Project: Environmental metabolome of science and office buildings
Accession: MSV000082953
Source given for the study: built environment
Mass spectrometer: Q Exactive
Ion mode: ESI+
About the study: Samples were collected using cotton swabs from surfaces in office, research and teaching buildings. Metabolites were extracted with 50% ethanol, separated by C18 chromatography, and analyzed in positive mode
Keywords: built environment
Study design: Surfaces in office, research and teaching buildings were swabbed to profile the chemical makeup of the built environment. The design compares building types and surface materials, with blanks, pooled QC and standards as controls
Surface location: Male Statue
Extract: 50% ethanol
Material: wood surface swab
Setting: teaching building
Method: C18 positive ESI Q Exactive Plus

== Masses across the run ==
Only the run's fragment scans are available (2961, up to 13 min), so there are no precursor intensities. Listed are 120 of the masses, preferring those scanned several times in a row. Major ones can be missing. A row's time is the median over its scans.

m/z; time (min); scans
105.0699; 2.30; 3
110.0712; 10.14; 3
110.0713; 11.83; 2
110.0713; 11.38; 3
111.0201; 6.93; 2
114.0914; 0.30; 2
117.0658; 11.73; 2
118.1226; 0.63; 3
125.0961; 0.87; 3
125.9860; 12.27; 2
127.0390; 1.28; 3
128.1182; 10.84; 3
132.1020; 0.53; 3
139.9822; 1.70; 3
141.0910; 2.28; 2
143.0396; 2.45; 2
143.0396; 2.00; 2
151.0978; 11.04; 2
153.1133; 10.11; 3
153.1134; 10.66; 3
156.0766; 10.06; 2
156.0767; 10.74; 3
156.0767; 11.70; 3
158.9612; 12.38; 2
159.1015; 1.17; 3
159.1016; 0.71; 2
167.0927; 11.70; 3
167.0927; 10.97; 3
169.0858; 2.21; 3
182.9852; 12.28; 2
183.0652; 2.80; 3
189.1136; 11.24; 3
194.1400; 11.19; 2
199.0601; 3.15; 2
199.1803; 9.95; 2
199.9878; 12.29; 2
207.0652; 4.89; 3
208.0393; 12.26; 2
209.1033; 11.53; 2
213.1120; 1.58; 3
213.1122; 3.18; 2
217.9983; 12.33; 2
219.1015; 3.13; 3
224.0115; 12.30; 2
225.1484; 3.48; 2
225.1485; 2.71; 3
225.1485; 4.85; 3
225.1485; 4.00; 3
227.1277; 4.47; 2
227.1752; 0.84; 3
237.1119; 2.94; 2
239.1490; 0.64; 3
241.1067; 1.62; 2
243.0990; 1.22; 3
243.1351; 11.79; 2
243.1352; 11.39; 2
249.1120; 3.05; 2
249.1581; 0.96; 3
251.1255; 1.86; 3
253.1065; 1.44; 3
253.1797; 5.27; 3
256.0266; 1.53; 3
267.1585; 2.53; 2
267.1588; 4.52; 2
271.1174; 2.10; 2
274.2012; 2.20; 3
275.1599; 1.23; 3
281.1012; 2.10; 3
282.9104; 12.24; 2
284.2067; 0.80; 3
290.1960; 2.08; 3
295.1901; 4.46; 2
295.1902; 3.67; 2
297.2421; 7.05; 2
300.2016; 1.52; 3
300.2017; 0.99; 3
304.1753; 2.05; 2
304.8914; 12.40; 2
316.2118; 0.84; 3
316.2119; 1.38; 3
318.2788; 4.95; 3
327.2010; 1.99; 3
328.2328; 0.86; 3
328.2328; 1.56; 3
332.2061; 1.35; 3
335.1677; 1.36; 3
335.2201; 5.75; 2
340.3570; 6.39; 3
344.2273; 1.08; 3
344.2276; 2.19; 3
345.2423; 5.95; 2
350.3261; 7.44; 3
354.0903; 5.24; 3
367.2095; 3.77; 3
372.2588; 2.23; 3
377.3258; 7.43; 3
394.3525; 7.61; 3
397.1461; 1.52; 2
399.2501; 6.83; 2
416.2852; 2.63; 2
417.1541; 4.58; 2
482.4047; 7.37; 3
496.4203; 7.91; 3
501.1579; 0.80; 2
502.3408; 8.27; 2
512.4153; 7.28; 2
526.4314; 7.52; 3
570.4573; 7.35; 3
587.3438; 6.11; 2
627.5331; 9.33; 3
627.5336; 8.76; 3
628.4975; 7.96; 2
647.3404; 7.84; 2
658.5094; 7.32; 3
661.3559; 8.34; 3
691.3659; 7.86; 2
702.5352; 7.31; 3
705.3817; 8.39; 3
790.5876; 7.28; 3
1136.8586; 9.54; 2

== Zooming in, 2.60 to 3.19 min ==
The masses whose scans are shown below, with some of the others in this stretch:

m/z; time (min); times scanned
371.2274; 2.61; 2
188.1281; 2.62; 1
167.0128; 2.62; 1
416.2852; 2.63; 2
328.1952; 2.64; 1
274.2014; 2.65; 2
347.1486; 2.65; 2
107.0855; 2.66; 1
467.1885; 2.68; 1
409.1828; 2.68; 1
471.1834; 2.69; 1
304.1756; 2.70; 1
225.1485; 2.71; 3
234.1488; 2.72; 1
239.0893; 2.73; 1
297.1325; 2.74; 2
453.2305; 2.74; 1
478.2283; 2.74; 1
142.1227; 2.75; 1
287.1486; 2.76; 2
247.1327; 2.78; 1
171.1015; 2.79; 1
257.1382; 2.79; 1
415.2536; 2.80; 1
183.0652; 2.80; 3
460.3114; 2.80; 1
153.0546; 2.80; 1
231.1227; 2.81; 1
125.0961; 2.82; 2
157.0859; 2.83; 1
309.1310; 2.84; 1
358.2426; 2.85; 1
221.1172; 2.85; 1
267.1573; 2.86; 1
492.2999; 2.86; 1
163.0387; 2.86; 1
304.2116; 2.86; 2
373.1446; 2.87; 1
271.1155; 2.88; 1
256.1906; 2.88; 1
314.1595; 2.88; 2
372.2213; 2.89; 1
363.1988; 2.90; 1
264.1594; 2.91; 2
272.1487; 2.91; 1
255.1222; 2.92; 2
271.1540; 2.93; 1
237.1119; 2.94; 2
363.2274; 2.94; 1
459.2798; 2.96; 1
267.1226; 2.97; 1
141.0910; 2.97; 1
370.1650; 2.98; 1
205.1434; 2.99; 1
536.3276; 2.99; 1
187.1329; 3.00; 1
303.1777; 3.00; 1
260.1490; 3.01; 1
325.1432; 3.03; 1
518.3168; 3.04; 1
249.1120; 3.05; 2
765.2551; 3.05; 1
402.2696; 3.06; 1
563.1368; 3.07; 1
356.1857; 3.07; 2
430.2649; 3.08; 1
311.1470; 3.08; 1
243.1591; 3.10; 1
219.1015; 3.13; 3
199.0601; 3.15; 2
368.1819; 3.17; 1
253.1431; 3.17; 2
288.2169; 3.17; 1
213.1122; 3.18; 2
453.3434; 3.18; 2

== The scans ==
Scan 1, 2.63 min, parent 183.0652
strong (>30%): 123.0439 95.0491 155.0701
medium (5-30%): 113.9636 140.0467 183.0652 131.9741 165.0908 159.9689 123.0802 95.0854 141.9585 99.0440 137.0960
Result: Composition C9H11O4+; not identified further. Confidence 1.00.
Assigned peaks:
- 95.0491 C6H7O+ (C3H4O3 lost)
- 95.0854 C7H11+ (C2O4 lost)
- 99.0440 C5H7O2+ (C4H4O2 lost)
- 123.0439 C7H7O2+ (C2H4O2 lost)
- 140.0467 C7H8O3+•
- 155.0701 C8H11O3+ (CO lost)
- 183.0652 C9H11O4+ precursor

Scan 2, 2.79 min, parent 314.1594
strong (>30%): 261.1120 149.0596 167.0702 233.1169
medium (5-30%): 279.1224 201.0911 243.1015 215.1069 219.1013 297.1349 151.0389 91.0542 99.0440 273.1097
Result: Composition C15H24NO6+; not identified further. Confidence 1.00.
Assigned peaks:
- 91.0542 C7H7+
- 99.0440 C5H7O2+
- 149.0596 C9H9O2+
- 151.0389 C8H7O3+
- 167.0702 C9H11O3+
- 201.0911 C13H13O2+
- 215.1069 C14H15O2+
- 219.1013 C13H15O3+
- 233.1169 C14H17O3+
- 243.1015 C15H15O3+
- 261.1120 C15H17O4+ (2 H2O + NH3 lost)
- 279.1224 C15H19O5+ (H2O + NH3 lost)

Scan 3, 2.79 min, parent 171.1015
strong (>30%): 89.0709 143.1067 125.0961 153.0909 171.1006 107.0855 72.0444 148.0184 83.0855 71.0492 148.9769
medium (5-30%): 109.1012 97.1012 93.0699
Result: Ion C9H15O3+, likely [M+H]+ of C9H14O3; structure open. Confidence 0.87.
Assigned peaks:
- 71.0492 C4H7O+
- 83.0855 C6H11+ (C3H4O3 lost)
- 93.0699 C7H9+ (C2H6O3 lost)
- 97.1012 C7H13+ (C2H2O3 lost)
- 107.0855 C8H11+ (CH2O2 + H2O lost)
- 109.1012 C8H13+ (CH2O3 lost)
- 125.0961 C8H13O+ (CH2O2 lost)
- 143.1067 C8H15O2+ (CO lost)
- 153.0909 C9H13O2+ (H2O lost)
- 171.1006 C9H15O3+ precursor

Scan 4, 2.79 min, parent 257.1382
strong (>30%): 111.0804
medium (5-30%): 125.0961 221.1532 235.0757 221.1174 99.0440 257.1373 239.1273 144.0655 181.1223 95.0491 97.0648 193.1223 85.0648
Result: Composition C13H21O5+; not identified further. Another ion of the same compound would help confirm this. Confidence 0.98.
Assigned peaks:
- 85.0648 C5H9O+
- 95.0491 C6H7O+
- 97.0648 C6H9O+
- 99.0440 C5H7O2+
- 111.0804 C7H11O+
- 125.0961 C8H13O+
- 181.1223 C11H17O2+ (C2H4O3 lost)
- 193.1223 C12H17O2+ (CH2O2 + H2O lost)
- 221.1174 C13H17O3+ (2 H2O lost)
- 239.1273 C13H19O4+ (H2O lost)
- 257.1373 C13H21O5+ precursor

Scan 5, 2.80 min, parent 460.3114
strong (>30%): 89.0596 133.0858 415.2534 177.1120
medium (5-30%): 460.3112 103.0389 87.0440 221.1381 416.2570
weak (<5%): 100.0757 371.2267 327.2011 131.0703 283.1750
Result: [M+NH4]+ of C20H42O10; best candidate, uncertain: PEG-10EO, CCOCCOCCOCCOCCOCCOCCOCCOCCOCCO. Confidence 0.55. Likely class: Organooxygen compounds.
Assigned peaks:
- 87.0440 C4H7O2+
- 89.0596 C4H9O2+
- 103.0389 C4H7O3+
- 133.0858 C6H13O3+
- 177.1120 C8H17O4+
- 221.1381 C10H21O5+
- 371.2267 C16H35O9+ (C4H11NO lost)
- 415.2534 C18H39O10+ (C2H7N lost)
- 460.3112 C20H46NO10+ precursor
Possible structures for C20H42O10 [M+NH4]+ (probability):
- PEG-10EO, CCOCCOCCOCCOCCOCCOCCOCCOCCOCCO: 0.55
- something else: 0.45

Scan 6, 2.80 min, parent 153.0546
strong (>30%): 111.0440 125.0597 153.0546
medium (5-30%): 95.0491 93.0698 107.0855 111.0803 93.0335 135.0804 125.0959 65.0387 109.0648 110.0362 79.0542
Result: Composition C8H9O3+; not identified further. Confidence 1.00.
Assigned peaks:
- 65.0387 C5H5+ (C3H4O3 lost)
- 79.0542 C6H7+ (C2H2O3 lost)
- 93.0335 C6H5O+ (C2H4O2 lost)
- 95.0491 C6H7O+ (C2H2O2 lost)
- 109.0648 C7H9O+ (CO2 lost)
- 111.0440 C6H7O2+ (C2H2O lost)
- 125.0597 C7H9O2+ (CO lost)
- 153.0546 C8H9O3+ precursor

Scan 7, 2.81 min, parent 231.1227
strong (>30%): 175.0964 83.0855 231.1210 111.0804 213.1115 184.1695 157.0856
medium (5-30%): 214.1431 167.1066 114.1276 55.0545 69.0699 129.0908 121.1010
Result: Precursor loses H2O to 213.1115, CH2O2 + H2O to 167.1066, C6H10O5 to 69.0699. Low-mass fragments fit 157.0856 C8H13O3+, 129.0908 C7H13O2+, 121.1010 C9H13+, 111.0804 C7H11O+, 83.0855 C6H11+, 69.0699 C5H9+, 55.0545 C4H7+.

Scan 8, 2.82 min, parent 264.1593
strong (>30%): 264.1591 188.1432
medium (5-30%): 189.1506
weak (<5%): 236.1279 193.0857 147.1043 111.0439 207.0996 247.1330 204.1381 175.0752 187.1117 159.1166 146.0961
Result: Composition C15H22NO3+; not identified further. Confidence 0.99.
Assigned peaks:
- 111.0439 C6H7O2+
- 175.0752 C11H11O2+ (C4H11NO lost)
- 188.1432 C13H18N+ (C2H4O3 lost)
- 189.1506 C13H19N+•
- 193.0857 C11H13O3+ (C4H9N lost)
- 204.1381 C13H18NO+ (C2H4O2 lost)
- 236.1279 C13H18NO3+ (C2H4 lost)
- 247.1330 C15H19O3+ (NH3 lost)
- 264.1591 C15H22NO3+ precursor

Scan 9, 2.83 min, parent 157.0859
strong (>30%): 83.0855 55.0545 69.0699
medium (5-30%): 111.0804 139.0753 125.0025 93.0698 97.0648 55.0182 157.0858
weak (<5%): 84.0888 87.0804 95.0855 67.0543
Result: Composition C8H13O3+; not identified further. Confidence 1.00.
Assigned peaks:
- 55.0182 C3H3O+
- 55.0545 C4H7+
- 69.0699 C5H9+ (C3H4O3 lost)
- 83.0855 C6H11+ (C2H2O3 lost)
- 93.0698 C7H9+ (CH2O2 + H2O lost)
- 97.0648 C6H9O+ (C2H4O2 lost)
- 111.0804 C7H11O+ (CH2O2 lost)
- 139.0753 C8H11O2+ (H2O lost)
- 157.0858 C8H13O3+ precursor

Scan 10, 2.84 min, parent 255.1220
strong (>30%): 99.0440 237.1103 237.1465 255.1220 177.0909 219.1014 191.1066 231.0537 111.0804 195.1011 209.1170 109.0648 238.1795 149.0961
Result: Ion C13H19O5+, likely [M+H]+ of C13H18O5; structure open. Confidence 0.83.
Assigned peaks:
- 99.0440 C5H7O2+
- 109.0648 C7H9O+
- 111.0804 C7H11O+
- 149.0961 C10H13O+
- 177.0909 C11H13O2+ (C2H6O3 lost)
- 191.1066 C12H15O2+ (CH2O2 + H2O lost)
- 195.1011 C11H15O3+ (C2H4O2 lost)
- 209.1170 C12H17O3+ (CH2O2 lost)
- 219.1014 C13H15O3+ (2 H2O lost)
- 255.1220 C13H19O5+ precursor

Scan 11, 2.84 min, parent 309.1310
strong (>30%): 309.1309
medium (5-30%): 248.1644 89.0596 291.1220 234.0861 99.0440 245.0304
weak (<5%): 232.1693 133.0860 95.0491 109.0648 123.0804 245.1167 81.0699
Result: Ion formula probably C14H22NaO6+. A better scan would help confirm this. Confidence 0.85.
Assigned peaks:
- 81.0699 C6H9+
- 89.0596 C4H9O2+
- 95.0491 C6H7O+
- 99.0440 C5H7O2+
- 109.0648 C7H9O+
- 123.0804 C8H11O+
- 133.0860 C6H13O3+
- 234.0861 C11H15NaO4+•
- 309.1309 C14H22NaO6+ precursor

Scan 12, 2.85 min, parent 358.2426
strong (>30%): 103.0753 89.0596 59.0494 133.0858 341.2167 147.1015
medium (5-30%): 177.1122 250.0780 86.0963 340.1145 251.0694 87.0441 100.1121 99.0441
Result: Likely COCCOCCOCCOCCOCCOCCOCCO (C15H32O8, [M+NH4]+). Confidence 0.76. Likely class: Organooxygen compounds.
Assigned peaks:
- 59.0494 C3H7O+
- 87.0441 C4H7O2+
- 89.0596 C4H9O2+
- 99.0441 C5H7O2+
- 103.0753 C5H11O2+ (*CCOCCOC)
- 133.0858 C6H13O3+
- 147.1015 C7H15O3+ (*CCOCCOCCOC)
- 177.1122 C8H17O4+
- 341.2167 C15H33O8+ (NH3 lost)
Possible structures for C15H32O8 [M+NH4]+ (probability):
- COCCOCCOCCOCCOCCOCCOCCO: 0.76
- something else: 0.24

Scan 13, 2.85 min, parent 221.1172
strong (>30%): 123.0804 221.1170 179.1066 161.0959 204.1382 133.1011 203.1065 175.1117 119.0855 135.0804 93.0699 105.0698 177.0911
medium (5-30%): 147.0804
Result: Composition C13H17O3+; not identified further. Confidence 1.00.
Assigned peaks:
- 93.0699 C7H9+
- 105.0698 C8H9+
- 119.0855 C9H11+
- 123.0804 C8H11O+ (C5H6O2 lost)
- 133.1011 C10H13+ (C3H4O3 lost)
- 135.0804 C9H11O+ (C4H6O2 lost)
- 147.0804 C10H11O+ (C3H6O2 lost)
- 161.0959 C11H13O+ (C2H4O2 lost)
- 175.1117 C12H15O+ (CH2O2 lost)
- 177.0911 C11H13O2+ (C2H4O lost)
- 179.1066 C11H15O2+ (C2H2O lost)
- 203.1065 C13H15O2+ (H2O lost)
- 221.1170 C13H17O3+ precursor

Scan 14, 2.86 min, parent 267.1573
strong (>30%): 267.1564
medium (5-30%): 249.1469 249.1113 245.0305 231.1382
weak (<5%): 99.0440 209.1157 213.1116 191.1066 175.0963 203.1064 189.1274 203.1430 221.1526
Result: Precursor loses H2O to 249.1469, CH2O2 to 221.1526. Low-mass fragments fit 99.0440 C5H7O2+.

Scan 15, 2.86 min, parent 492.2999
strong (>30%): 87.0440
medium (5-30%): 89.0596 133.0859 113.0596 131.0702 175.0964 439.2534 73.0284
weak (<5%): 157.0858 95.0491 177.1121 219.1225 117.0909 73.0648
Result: [M+NH4]+ of C20H42O12; a weak lead is OCCOCCOCCOCCOCCOOCCOCCOCCOCCOCCO or something close to it. Confidence 0.52. Likely class: Organooxygen compounds.
Assigned peaks:
- 73.0284 C3H5O2+
- 87.0440 C4H7O2+
- 89.0596 C4H9O2+
- 95.0491 C6H7O+
- 113.0596 C6H9O2+
- 131.0702 C6H11O3+
- 133.0859 C6H13O3+
- 157.0858 C8H13O3+
- 175.0964 C8H15O4+
- 177.1121 C8H17O4+
- 439.2534 C20H39O10+ (2 H2O + NH3 lost)
Possible structures for C20H42O12 [M+NH4]+ (probability):
- OCCOCCOCCOCCOCCOOCCOCCOCCOCCOCCO: 0.20
- something else: 0.80

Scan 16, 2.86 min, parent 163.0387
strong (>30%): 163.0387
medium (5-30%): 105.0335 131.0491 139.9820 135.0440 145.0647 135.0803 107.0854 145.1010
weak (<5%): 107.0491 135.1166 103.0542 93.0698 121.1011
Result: Ion C9H7O3+, likely [M+H]+ of C9H6O3; structure open.

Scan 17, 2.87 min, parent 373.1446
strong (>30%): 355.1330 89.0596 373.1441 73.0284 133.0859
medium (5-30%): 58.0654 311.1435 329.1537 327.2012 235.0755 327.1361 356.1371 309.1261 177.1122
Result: Precursor loses H2O to 355.1330, CO2 to 329.1537. Low-mass fragments fit 133.0859 C6H13O3+, 89.0596 C4H9O2+, 73.0284 C3H5O2+, 58.0654 C3H8N+. Commonly read as 133.0859 (polyethylene glycol unit), 89.0596 (polyethylene glycol unit), though other structures fit.

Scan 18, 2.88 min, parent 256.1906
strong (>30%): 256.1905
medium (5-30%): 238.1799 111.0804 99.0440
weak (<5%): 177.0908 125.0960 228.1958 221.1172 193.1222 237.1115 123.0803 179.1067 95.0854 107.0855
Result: Composition C14H26NO3+; not identified further. Confidence 0.99.
Assigned peaks:
- 95.0854 C7H11+
- 99.0440 C5H7O2+
- 107.0855 C8H11+
- 111.0804 C7H11O+
- 123.0803 C8H11O+
- 125.0960 C8H13O+
- 179.1067 C11H15O2+
- 193.1222 C12H17O2+
- 228.1958 C13H26NO2+ (CO lost)
- 238.1799 C14H24NO2+ (H2O lost)
- 256.1905 C14H26NO3+ precursor

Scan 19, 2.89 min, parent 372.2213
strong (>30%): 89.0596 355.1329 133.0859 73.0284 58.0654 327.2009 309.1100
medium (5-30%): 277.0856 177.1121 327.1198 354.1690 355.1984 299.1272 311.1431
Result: Composition C15H34NO9+; not identified further. Confidence 0.94. Likely class: Carboxylic acids and derivatives.
Assigned peaks:
- 73.0284 C3H5O2+
- 89.0596 C4H9O2+
- 133.0859 C6H13O3+
- 177.1121 C8H17O4+
- 327.2009 C14H31O8+ (CH3NO lost)

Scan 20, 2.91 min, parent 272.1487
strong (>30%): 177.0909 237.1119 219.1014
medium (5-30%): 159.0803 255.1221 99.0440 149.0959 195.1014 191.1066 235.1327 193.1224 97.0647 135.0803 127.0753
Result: Elutes with scan 10, and together they fit one molecule, C13H18O5, as [M+H]+ there and [M+NH4]+ here. The ion is then C13H22NO5+.
Assigned peaks:
- 97.0647 C6H9O+
- 99.0440 C5H7O2+
- 127.0753 C7H11O2+
- 135.0803 C9H11O+
- 149.0959 C10H13O+
- 159.0803 C11H11O+
- 177.0909 C11H13O2+
- 191.1066 C12H15O2+
- 193.1224 C12H17O2+ (CH5NO3 lost)
- 195.1014 C11H15O3+ (C2H7NO2 lost)
- 219.1014 C13H15O3+ (2 H2O + NH3 lost)
- 237.1119 C13H17O4+ (H2O + NH3 lost)
- 255.1221 C13H19O5+ (NH3 lost)
Possible structures for C13H18O5 [M+NH4]+ (probability):
- CC12OCCC3OC(=O)CC4CCCC(O1)C43O2: 0.07
- O=C(O)CC1CCC2OCC34CCC2(CC3O4)O1: 0.05
- 4-methyl-5-carboxyethyl-2-furanpentanoic acid, Cc1cc(CCCCC(=O)O)oc1CCC(=O)O: 0.04
- something else: 0.84

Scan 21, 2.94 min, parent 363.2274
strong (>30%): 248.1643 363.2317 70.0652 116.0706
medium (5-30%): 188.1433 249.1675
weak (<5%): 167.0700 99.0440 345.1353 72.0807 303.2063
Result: Formula candidates: C20H31N2O4+, score 0.68. If right, neutral C20H30N2O4, [M+H]+. Assuming C20H31N2O4+: assigned product ions: 248.1643 C15H22NO2+, 188.1433 C13H18N+, 116.0706 C5H10NO2+, 70.0652 C4H8N+.

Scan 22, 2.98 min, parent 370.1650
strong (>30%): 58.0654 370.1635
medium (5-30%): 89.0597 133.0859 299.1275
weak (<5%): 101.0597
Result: Ion formula probably C21H24NO5+. Confidence 0.71.
Assigned peaks:
- 58.0654 C3H8N+
- 299.1275 C18H19O4+ (C3H5NO lost)
- 370.1635 C21H24NO5+ precursor

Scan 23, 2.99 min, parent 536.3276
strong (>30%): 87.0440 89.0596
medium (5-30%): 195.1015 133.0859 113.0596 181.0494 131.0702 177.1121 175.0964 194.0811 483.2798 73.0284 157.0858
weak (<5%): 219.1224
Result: Ion C22H50NO13+, likely [M+NH4]+ of C22H46O13; structure open. Confidence 0.82.
Assigned peaks:
- 73.0284 C3H5O2+
- 87.0440 C4H7O2+
- 89.0596 C4H9O2+
- 113.0596 C6H9O2+
- 131.0702 C6H11O3+
- 133.0859 C6H13O3+
- 157.0858 C8H13O3+
- 175.0964 C8H15O4+
- 177.1121 C8H17O4+
- 181.0494 C9H9O4+
- 194.0811 C10H12NO3+
- 195.1015 C11H15O3+
- 219.1224 C10H19O5+
- 483.2798 C22H43O11+ (2 H2O + NH3 lost)

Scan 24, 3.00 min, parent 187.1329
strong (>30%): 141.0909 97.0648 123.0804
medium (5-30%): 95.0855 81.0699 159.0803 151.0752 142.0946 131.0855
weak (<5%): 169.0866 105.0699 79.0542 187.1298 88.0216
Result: Composition C10H19O3+; not identified further. Confidence 1.00.
Assigned peaks:
- 81.0699 C6H9+
- 95.0855 C7H11+ (C3H8O3 lost)
- 97.0648 C6H9O+ (C4H10O2 lost)
- 123.0804 C8H11O+
- 141.0909 C8H13O2+ (C2H6O lost)

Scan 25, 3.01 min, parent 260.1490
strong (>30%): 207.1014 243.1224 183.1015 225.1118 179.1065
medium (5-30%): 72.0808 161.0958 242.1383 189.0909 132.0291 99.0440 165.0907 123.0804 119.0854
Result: Composition C12H22NO5+; not identified further. Confidence 1.00.
Assigned peaks:
- 99.0440 C5H7O2+
- 119.0854 C9H11+
- 123.0804 C8H11O+
- 161.0958 C11H13O+
- 165.0907 C10H13O2+
- 179.1065 C11H15O2+
- 183.1015 C10H15O3+ (C2H7NO2 lost)
- 189.0909 C12H13O2+
- 207.1014 C12H15O3+ (2 H2O + NH3 lost)
- 225.1118 C12H17O4+ (H2O + NH3 lost)
- 242.1383 C12H20NO4+ (H2O lost)
- 243.1224 C12H19O5+ (NH3 lost)

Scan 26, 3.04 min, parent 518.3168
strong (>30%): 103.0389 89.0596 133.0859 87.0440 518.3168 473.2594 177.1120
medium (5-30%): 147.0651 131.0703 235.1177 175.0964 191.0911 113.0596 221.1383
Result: Ion C22H48NO12+, likely [M+NH4]+ of C22H44O12; structure open. Confidence 0.93. Likely class: Carboxylic acids and derivatives.
Assigned peaks:
- 87.0440 C4H7O2+
- 89.0596 C4H9O2+
- 103.0389 C4H7O3+
- 113.0596 C6H9O2+
- 131.0703 C6H11O3+
- 133.0859 C6H13O3+
- 147.0651 C6H11O4+
- 175.0964 C8H15O4+
- 177.1120 C8H17O4+
- 191.0911 C8H15O5+
- 221.1383 C10H21O5+
- 235.1177 C10H19O6+
- 473.2594 C20H41O12+ (C2H7N lost)
- 518.3168 C22H48NO12+ precursor
Possible structures for C22H44O12 [M+NH4]+ (probability):
- CCOC(=O)COCCOCCOCCOCCOCCOCCOCCOCCOCCO (in silico): 0.20
- COC(=O)CCOCCOCCOCCOCCOCCOCCOCCOCCOCCO: 0.03
- something else: 0.77

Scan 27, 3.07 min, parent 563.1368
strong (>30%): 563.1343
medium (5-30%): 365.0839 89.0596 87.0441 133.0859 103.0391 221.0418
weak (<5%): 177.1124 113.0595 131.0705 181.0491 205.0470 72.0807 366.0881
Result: Ion C24H28NaO14+, likely [M+Na]+ of C24H28O14; structure open. Confidence 0.97. Likely class: Tannins.
Assigned peaks:
- 87.0441 C4H7O2+
- 89.0596 C4H9O2+
- 103.0391 C4H7O3+
- 113.0595 C6H9O2+
- 131.0705 C6H11O3+
- 133.0859 C6H13O3+
- 177.1124 C8H17O4+
- 181.0491 C9H9O4+
- 205.0470 C9H10NaO4+
- 221.0418 C9H10NaO5+
- 365.0839 C15H18NaO9+
- 563.1343 C24H28NaO14+ precursor
Possible structures for C24H28O14 [M+Na]+ (probability):
- COc1cc(C(=O)OCC2OC(Oc3c(OC)cc(C(=O)O)cc3OC)C(O)C(O)C2O)cc(OC)c1O: 0.50
- COc1cc(C(=O)OCC2OC(OC(=O)c3cc(OC)c(O)c(OC)c3)C(O)C(O)C2O)cc(OC)c1O: 0.11
- something else: 0.39

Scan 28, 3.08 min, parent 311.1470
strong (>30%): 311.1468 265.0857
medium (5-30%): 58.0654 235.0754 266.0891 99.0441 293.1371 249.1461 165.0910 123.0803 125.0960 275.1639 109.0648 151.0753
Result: Composition C14H24NaO6+; not identified further. A better scan would help confirm this.

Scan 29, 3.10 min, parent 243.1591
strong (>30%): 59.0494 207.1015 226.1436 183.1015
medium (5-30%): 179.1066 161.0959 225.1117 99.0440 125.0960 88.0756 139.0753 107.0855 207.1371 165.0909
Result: Composition C13H23O4+; not identified further. Confidence 0.96.
Assigned peaks:
- 59.0494 C3H7O+
- 99.0440 C5H7O2+
- 107.0855 C8H11+
- 125.0960 C8H13O+
- 139.0753 C8H11O2+
- 161.0959 C11H13O+
- 165.0909 C10H13O2+
- 179.1066 C11H15O2+
- 183.1015 C10H15O3+ (C3H8O lost)
- 207.1371 C13H19O2+ (2 H2O lost)

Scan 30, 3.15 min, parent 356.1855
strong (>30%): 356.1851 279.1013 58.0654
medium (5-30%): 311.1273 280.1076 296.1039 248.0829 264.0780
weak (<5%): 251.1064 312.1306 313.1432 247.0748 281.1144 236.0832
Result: Ion C21H26NO4+, likely [M]+ of C21H26NO4; structure open. Confidence 0.98. Likely class: Aporphines.
Assigned peaks:
- 58.0654 C3H8N+
- 251.1064 C17H15O2+
- 279.1013 C18H15O3+
- 296.1039 C18H16O4+•
- 311.1273 C19H19O4+ (C2H7N lost)
- 313.1432 C19H21O4+ (C2H5N lost)
- 356.1851 C21H26NO4+ precursor
Possible structures for C21H26NO4 [M]+ (probability):
- Xanthoplanine, COc1cc2c(cc1O)CC1c3c(cc(OC)c(OC)c3-2)CC[N+]1(C)C: 0.21
- Menisperine, COc1ccc2c(c1O)-c1c(OC)c(OC)cc3c1C(C2)[N+](C)(C)CC3: 0.16
- COc1cc2c(cc1OC)-c1c(O)c(OC)cc3c1C(C2)[N+](C)(C)CC3: 0.06
- N-Methylcorydine, COc1cc2c3c(c1O)-c1c(ccc(OC)c1OC)CC3[N+](C)(C)CC2: 0.06
- COc1ccc2c(c1O)-c1c(OC)c(OC)cc3c1C(C2)C[N+](C)(C)C3: 0.03
- something else: 0.48

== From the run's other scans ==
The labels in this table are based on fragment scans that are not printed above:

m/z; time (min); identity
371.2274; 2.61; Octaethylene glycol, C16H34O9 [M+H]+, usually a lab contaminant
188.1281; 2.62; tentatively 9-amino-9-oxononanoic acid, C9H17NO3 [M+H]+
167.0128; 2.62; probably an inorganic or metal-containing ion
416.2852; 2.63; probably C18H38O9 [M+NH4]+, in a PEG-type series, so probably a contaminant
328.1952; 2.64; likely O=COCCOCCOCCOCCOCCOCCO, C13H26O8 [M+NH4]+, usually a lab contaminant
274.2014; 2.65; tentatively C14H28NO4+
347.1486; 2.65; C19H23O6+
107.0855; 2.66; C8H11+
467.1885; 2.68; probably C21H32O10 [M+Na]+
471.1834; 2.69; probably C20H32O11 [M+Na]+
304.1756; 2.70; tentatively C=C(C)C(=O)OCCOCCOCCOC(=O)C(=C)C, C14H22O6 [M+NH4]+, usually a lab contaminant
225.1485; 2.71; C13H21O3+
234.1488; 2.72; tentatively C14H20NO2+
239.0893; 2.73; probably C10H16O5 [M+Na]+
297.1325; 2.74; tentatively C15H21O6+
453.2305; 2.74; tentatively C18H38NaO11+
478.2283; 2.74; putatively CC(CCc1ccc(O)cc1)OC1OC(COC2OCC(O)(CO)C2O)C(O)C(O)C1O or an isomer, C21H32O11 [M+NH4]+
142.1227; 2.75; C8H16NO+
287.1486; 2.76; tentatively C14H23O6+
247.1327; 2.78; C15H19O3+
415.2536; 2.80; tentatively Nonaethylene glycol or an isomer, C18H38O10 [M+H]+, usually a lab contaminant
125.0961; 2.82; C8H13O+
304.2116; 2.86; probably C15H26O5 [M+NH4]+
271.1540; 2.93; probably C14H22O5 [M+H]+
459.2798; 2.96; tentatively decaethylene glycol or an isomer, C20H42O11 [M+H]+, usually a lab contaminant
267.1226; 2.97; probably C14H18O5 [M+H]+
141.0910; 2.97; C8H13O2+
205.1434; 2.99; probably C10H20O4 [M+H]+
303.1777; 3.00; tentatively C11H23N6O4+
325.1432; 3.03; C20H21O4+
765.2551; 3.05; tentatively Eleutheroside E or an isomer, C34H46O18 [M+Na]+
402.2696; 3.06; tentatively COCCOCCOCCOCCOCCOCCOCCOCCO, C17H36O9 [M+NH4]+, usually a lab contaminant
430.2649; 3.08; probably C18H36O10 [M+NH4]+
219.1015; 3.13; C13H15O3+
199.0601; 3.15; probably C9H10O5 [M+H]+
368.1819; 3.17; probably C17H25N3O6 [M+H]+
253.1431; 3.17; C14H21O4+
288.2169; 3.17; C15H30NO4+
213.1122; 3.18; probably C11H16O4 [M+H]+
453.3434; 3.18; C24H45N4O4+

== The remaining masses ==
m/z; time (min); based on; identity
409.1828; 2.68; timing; probably [M+K]+ of the molecule that gives 371.2274 (Octaethylene glycol), usually a lab contaminant
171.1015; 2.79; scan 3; probably C9H14O3 [M+H]+
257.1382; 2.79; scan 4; probably C13H21O5+
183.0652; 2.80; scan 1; C9H11O4+
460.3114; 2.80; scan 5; tentatively PEG-10EO, C20H42O10 [M+NH4]+, usually a lab contaminant
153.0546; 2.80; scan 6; C8H9O3+
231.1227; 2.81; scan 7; unlabelled
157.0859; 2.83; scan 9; C8H13O3+
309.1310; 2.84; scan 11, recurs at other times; tentatively C14H22NaO6+ (perhaps background, or a peak's tail)
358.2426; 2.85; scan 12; likely COCCOCCOCCOCCOCCOCCOCCO, C15H32O8 [M+NH4]+, usually a lab contaminant
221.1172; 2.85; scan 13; C13H17O3+
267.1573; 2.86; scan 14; unlabelled
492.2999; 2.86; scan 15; tentatively OCCOCCOCCOCCOCCOOCCOCCOCCOCCOCCO or an isomer, C20H42O12 [M+NH4]+, usually a lab contaminant
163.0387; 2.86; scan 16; probably C9H6O3 [M+H]+
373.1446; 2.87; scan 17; unlabelled
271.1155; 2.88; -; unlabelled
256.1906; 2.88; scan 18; C14H26NO3+
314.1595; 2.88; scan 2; C15H24NO6+
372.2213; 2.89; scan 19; C15H34NO9+
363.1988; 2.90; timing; probably [M+Na]+ of the molecule that gives 358.2426 (likely COCCOCCOCCOCCOCCOCCOCCO), usually a lab contaminant
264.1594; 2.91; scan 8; C15H22NO3+
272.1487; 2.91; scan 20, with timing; probably [M+NH4]+ of the molecule that gives 255.1222 (C13H18O5)
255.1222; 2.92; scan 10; probably C13H18O5 [M+H]+
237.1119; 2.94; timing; probably [M+H-H2O]+ of the molecule that gives 255.1222 (C13H18O5)
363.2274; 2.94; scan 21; unlabelled
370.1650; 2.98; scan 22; tentatively C21H24NO5+
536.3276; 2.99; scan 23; probably C22H46O13 [M+NH4]+, in a PEG-type series, so probably a contaminant
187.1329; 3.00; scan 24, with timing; probably [M+H-H2O]+ of the molecule that gives 205.1434 (C10H20O4)
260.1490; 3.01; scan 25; C12H22NO5+
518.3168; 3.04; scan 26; probably C22H44O12 [M+NH4]+
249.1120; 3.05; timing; probably [M+H-H2O]+ of the molecule that gives 267.1226 (C14H18O5)
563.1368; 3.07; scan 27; probably C24H28O14 [M+Na]+
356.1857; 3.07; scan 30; probably C21H26NO4 [M]+
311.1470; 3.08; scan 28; probably C14H24NaO6+
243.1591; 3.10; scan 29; C13H23O4+

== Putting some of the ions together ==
- At 2.61 min, 2 masses probably come from one molecule, Octaethylene glycol (C16H34O9), usually a lab contaminant: 371.2274 [M+H]+ and 409.1828 [M+K]+.
- At 2.85 min, 2 masses probably come from one molecule, likely COCCOCCOCCOCCOCCOCCOCCO (C15H32O8), usually a lab contaminant: 358.2426 [M+NH4]+ and 363.1988 [M+Na]+.
- At 2.92 min, 3 masses probably come from one molecule, C13H18O5: 255.1222 [M+H]+, 272.1487 [M+NH4]+ and 237.1119 [M+H-H2O]+.
- At 2.97 min, 2 masses probably come from one molecule, C14H18O5: 267.1226 [M+H]+ and 249.1120 [M+H-H2O]+.
- At 2.99 min, 2 masses probably come from one molecule, C10H20O4: 205.1434 [M+H]+ and 187.1329 [M+H-H2O]+.